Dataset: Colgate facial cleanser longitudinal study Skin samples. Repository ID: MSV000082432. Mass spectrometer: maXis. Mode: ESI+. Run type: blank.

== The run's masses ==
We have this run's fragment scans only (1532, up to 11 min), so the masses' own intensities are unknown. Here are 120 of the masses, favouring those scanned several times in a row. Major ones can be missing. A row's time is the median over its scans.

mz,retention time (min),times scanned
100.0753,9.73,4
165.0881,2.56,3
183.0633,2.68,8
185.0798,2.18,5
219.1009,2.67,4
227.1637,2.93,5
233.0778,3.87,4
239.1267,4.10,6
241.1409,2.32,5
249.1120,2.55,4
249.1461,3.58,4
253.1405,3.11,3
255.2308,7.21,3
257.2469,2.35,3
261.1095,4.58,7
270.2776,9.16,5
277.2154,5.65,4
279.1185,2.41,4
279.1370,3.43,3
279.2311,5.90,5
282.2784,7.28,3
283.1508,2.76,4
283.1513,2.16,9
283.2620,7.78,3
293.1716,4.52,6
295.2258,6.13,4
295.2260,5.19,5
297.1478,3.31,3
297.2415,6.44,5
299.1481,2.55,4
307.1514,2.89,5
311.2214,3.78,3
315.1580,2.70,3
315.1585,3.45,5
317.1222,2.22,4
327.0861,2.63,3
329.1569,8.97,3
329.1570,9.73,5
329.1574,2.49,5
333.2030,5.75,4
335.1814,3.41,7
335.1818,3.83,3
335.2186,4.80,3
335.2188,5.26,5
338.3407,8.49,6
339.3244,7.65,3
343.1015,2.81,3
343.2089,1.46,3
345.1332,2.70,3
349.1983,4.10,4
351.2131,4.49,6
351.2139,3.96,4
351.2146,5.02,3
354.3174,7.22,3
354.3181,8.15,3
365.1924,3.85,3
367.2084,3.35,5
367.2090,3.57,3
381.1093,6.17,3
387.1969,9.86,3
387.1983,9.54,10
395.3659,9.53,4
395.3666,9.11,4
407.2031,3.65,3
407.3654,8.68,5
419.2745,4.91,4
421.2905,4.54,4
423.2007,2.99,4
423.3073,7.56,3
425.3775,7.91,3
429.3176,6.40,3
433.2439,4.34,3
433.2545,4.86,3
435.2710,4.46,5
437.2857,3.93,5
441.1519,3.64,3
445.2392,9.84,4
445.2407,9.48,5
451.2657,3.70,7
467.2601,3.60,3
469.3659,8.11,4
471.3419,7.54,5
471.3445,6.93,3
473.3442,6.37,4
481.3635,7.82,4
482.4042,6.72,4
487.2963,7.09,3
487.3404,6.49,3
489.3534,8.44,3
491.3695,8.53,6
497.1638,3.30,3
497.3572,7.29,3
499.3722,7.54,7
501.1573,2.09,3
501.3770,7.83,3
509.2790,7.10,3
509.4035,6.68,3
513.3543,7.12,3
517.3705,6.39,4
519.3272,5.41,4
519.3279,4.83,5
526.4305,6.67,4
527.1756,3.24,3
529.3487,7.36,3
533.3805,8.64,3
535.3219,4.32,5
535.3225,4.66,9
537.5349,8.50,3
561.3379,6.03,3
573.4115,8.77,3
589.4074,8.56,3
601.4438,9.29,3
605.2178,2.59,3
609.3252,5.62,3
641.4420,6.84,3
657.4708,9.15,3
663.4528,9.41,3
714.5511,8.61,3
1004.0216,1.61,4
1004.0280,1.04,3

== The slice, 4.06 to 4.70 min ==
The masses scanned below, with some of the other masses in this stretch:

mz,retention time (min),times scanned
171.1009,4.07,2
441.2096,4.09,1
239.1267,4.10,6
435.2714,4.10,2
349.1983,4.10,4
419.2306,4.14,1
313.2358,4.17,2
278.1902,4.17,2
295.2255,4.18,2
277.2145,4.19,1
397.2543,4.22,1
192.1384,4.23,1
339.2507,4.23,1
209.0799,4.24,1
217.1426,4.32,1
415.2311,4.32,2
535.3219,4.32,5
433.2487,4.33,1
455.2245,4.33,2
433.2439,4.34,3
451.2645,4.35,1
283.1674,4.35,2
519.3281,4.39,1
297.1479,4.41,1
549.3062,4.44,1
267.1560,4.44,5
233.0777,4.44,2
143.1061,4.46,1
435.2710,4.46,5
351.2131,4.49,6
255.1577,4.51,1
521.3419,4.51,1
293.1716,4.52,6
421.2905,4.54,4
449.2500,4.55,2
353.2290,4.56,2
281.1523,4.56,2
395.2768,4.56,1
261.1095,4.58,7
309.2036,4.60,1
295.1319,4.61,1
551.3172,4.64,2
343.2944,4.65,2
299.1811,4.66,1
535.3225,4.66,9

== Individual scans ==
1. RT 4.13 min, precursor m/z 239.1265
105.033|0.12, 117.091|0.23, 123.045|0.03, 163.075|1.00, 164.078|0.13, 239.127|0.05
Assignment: Ion C13H19O4+, likely [M+H]+ of C13H18O4; structure open. Estimated probability 0.98.
Peak assignments: 105.033: C7H5O+; 117.091: C6H13O2+; 163.075: C10H11O2+ (loss of C3H8O2); 239.127: C13H19O4+ precursor

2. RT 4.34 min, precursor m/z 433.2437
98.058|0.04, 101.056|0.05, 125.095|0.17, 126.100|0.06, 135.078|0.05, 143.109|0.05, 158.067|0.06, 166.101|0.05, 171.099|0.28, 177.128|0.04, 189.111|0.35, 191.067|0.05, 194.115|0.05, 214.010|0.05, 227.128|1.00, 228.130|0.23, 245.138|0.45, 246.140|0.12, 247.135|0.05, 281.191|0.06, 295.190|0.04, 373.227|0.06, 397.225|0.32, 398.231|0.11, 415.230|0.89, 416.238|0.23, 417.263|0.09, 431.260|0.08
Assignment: Tentative composition C21H37O9+.
Peak assignments: 125.095: C8H13O+; 177.128: C12H17O+; 189.111: C9H17O4+; 227.128: C12H19O4+; 245.138: C12H21O5+; 281.191: C20H25O+; 295.190: C17H27O4+; 397.225: C21H33O7+ (loss of 2 H2O); 415.230: C21H35O8+ (loss of H2O)

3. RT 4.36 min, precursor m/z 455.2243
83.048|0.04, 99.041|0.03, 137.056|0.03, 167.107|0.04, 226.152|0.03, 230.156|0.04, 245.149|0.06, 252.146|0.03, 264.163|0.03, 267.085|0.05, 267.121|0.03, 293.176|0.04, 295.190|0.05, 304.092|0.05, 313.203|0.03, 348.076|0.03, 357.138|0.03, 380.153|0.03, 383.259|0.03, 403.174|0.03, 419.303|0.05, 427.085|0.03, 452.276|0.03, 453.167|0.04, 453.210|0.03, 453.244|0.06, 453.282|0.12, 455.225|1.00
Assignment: Ion formula C21H36NaO9+; adduct and structure open. Another ion of the same compound would help confirm this.

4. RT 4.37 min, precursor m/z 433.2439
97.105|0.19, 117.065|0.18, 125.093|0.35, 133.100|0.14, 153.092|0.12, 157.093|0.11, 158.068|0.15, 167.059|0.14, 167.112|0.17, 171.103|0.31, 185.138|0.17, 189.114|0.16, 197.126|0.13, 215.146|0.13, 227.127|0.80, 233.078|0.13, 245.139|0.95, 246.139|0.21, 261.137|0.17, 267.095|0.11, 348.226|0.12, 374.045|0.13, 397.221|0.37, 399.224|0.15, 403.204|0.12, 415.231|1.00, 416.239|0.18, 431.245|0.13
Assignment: Ion formula C21H37O9+; adduct and structure open. This scan alone may not settle the call.

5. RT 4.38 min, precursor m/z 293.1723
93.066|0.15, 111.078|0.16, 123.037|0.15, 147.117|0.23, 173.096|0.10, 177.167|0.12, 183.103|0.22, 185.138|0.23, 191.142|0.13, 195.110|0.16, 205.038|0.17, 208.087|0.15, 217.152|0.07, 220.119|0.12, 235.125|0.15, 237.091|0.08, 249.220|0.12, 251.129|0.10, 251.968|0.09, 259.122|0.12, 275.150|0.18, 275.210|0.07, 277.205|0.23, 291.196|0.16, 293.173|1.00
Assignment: Tentative composition C17H25O4+. This scan alone may not settle the call. Much of the strong signal is not assigned to this ion.

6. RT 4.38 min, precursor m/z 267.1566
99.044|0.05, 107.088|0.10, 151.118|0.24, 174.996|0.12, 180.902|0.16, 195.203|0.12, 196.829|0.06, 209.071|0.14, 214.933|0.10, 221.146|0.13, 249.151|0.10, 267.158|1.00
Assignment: Ion formula C13H24NaO4+; adduct and structure open. This scan alone may not settle the call. Much of the strong signal is not assigned to this ion.

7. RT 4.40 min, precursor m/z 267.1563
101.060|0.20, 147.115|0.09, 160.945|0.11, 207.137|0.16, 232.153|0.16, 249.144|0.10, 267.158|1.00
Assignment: Ion C13H24NaO4+, likely [M+Na]+ of C13H24O4; structure open. Estimated probability 0.83.
Possible structures for C13H24O4 [M+Na]+ (probability): 1,4-Nonanediol diacetate, CCCCCC(CCCOC(C)=O)OC(C)=O, p=43%; 2-acetyloxynonyl acetate, CCCCCCCC(COC(C)=O)OC(C)=O, p=6%; none of these, p=51%
Peak assignments: 101.060: C5H9O2+; 207.137: C13H19O2+; 249.144: C13H22NaO3+ (loss of H2O); 267.158: C13H24NaO4+ precursor

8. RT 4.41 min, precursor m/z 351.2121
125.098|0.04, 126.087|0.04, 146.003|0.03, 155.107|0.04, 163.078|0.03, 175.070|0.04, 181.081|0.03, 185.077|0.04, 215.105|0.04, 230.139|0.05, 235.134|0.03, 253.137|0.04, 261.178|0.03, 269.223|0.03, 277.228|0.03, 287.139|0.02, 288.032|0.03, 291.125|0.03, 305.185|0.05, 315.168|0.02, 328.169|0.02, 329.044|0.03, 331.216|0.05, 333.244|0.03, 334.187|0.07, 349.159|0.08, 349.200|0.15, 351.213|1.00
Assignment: Tentative composition C18H32NaO5+. Another ion of the same compound would help confirm this.

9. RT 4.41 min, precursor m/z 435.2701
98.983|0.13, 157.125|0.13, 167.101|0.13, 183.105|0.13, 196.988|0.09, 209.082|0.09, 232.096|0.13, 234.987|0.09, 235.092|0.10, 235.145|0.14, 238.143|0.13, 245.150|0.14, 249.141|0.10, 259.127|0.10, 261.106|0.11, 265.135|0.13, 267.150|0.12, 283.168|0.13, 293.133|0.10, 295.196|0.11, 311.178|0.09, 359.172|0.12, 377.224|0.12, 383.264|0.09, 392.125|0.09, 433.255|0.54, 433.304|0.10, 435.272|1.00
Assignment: Tentative composition C25H39O6+. This scan alone may not settle the call.

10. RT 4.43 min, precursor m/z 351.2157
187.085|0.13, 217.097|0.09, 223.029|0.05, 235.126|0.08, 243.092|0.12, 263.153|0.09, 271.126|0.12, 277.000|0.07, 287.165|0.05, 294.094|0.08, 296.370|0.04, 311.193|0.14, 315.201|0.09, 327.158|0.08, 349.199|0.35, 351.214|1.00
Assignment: Tentative composition C20H31O5+. This scan alone may not settle the call.

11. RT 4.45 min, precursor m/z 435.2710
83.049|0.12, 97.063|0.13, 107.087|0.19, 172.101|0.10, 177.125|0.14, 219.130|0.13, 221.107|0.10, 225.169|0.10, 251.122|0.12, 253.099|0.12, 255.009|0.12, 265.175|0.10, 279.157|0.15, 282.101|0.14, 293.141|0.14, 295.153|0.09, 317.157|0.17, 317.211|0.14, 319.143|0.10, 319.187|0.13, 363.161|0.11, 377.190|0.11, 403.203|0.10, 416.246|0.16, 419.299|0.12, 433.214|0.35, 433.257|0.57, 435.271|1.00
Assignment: Tentative composition C25H39O6+. This scan alone may not settle the call.

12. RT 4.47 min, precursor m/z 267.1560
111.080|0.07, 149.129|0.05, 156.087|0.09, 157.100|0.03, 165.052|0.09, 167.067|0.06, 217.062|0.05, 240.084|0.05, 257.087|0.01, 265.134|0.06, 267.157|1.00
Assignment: Tentative composition C13H24NaO4+. This scan alone may not settle the call. Estimated probability 0.79.
Peak assignments: 111.080: C7H11O+; 157.100: C12H13+; 165.052: C7H10NaO3+; 167.067: C7H12NaO3+; 267.157: C13H24NaO4+ precursor

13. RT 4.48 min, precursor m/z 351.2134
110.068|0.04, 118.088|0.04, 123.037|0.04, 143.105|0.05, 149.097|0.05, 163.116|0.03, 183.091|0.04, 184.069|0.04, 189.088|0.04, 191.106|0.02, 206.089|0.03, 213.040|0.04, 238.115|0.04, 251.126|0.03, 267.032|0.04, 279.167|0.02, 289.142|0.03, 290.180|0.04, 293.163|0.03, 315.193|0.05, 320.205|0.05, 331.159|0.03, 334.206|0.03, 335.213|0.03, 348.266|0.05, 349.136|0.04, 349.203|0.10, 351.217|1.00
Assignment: Tentative composition C20H31O5+. This scan alone may not settle the call.

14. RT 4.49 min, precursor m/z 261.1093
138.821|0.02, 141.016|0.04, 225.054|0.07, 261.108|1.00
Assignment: Tentative composition C13H18NaO4+.

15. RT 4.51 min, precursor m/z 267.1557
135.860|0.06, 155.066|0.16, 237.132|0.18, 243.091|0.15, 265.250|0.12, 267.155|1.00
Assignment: Tentative composition C13H24NaO4+. This scan alone may not settle the call.

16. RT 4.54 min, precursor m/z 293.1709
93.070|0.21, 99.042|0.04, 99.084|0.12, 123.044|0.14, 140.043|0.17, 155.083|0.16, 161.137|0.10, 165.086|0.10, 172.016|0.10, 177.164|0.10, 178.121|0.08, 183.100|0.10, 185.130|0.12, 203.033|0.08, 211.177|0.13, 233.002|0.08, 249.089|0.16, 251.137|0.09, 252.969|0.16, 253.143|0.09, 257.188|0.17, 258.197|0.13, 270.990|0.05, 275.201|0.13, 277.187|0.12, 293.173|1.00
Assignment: Tentative composition C15H26NaO4+. This scan alone may not settle the call.

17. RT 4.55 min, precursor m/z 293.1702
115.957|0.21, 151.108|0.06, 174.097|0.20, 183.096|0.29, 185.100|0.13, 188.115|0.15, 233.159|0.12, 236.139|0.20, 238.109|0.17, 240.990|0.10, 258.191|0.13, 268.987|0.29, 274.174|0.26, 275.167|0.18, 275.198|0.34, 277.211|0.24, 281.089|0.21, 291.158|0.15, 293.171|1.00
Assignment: Tentative composition C15H26NaO4+. This scan alone may not settle the call. Much of the strong signal is not assigned to this ion.

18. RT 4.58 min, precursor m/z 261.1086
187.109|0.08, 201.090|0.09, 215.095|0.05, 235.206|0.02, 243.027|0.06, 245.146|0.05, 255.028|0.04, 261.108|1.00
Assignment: Tentative composition C13H18NaO4+.

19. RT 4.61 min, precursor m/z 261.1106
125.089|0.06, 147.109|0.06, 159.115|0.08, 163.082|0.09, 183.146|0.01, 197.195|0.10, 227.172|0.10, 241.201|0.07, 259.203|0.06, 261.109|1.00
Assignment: Tentative composition C13H18NaO4+. This scan alone may not settle the call.

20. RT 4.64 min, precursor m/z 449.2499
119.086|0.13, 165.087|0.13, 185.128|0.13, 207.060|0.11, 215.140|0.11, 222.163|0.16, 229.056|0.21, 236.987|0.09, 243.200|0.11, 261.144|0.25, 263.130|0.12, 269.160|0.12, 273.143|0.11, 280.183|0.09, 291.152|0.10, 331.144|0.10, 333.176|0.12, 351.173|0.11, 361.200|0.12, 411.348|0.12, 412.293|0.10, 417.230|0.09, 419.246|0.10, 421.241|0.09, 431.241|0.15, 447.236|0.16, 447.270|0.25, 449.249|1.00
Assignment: Precursor loses H2O to 431.241. By mass alone: 119.086 C9H11+. No confident formula. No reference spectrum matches.

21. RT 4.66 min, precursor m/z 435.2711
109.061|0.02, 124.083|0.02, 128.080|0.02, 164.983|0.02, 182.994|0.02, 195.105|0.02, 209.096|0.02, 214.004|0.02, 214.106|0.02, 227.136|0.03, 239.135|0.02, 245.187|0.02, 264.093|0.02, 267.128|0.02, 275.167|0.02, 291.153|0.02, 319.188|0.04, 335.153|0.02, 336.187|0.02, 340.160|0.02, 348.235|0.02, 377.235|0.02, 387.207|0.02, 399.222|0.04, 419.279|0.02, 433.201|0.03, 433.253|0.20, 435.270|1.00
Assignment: Tentative composition C25H39O6+. This scan alone may not settle the call.

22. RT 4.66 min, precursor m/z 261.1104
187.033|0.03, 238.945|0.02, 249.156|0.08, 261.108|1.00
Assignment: Tentative composition C13H18NaO4+. This scan alone may not settle the call.

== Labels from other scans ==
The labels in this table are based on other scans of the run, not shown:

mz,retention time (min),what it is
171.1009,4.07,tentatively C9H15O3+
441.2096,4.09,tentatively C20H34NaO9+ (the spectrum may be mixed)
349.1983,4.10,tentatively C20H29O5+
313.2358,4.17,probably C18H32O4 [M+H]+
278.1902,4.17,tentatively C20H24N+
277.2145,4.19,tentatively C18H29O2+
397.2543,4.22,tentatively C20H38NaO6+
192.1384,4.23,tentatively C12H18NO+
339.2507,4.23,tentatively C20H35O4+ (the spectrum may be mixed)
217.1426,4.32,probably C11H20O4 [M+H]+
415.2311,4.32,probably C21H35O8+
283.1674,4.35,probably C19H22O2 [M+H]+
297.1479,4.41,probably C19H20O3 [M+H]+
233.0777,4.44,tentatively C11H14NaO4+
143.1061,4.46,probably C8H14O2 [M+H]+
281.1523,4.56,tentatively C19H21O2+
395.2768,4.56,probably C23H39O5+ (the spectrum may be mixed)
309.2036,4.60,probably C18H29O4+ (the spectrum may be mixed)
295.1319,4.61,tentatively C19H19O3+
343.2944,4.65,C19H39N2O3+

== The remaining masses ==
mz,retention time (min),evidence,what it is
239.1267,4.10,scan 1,probably C13H18O4 [M+H]+
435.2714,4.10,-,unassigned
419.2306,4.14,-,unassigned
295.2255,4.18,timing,probably [M+H-H2O]+ of the molecule that gives 313.2358 (C18H32O4)
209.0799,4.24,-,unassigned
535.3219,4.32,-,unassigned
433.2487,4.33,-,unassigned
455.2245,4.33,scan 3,probably C21H36NaO9+
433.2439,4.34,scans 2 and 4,tentatively C21H37O9+
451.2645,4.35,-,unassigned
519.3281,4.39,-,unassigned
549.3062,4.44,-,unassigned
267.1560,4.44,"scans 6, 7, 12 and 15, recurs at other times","probably C13H24O4 [M+Na]+ (perhaps background, or a peak's tail)"
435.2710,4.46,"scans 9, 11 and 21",tentatively C25H39O6+
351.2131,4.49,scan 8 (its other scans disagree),tentatively C18H32NaO5+
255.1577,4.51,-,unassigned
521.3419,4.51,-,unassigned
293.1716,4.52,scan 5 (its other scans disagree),tentatively C17H25O4+ (the spectrum may be mixed)
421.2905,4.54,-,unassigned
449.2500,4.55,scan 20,unassigned
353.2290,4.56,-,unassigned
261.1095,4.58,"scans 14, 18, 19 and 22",tentatively C13H18NaO4+
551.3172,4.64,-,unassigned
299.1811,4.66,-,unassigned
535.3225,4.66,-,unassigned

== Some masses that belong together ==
- At 4.17 min, 2 masses probably come from one molecule, C18H32O4: 313.2358 [M+H]+ and 295.2255 [M+H-H2O]+.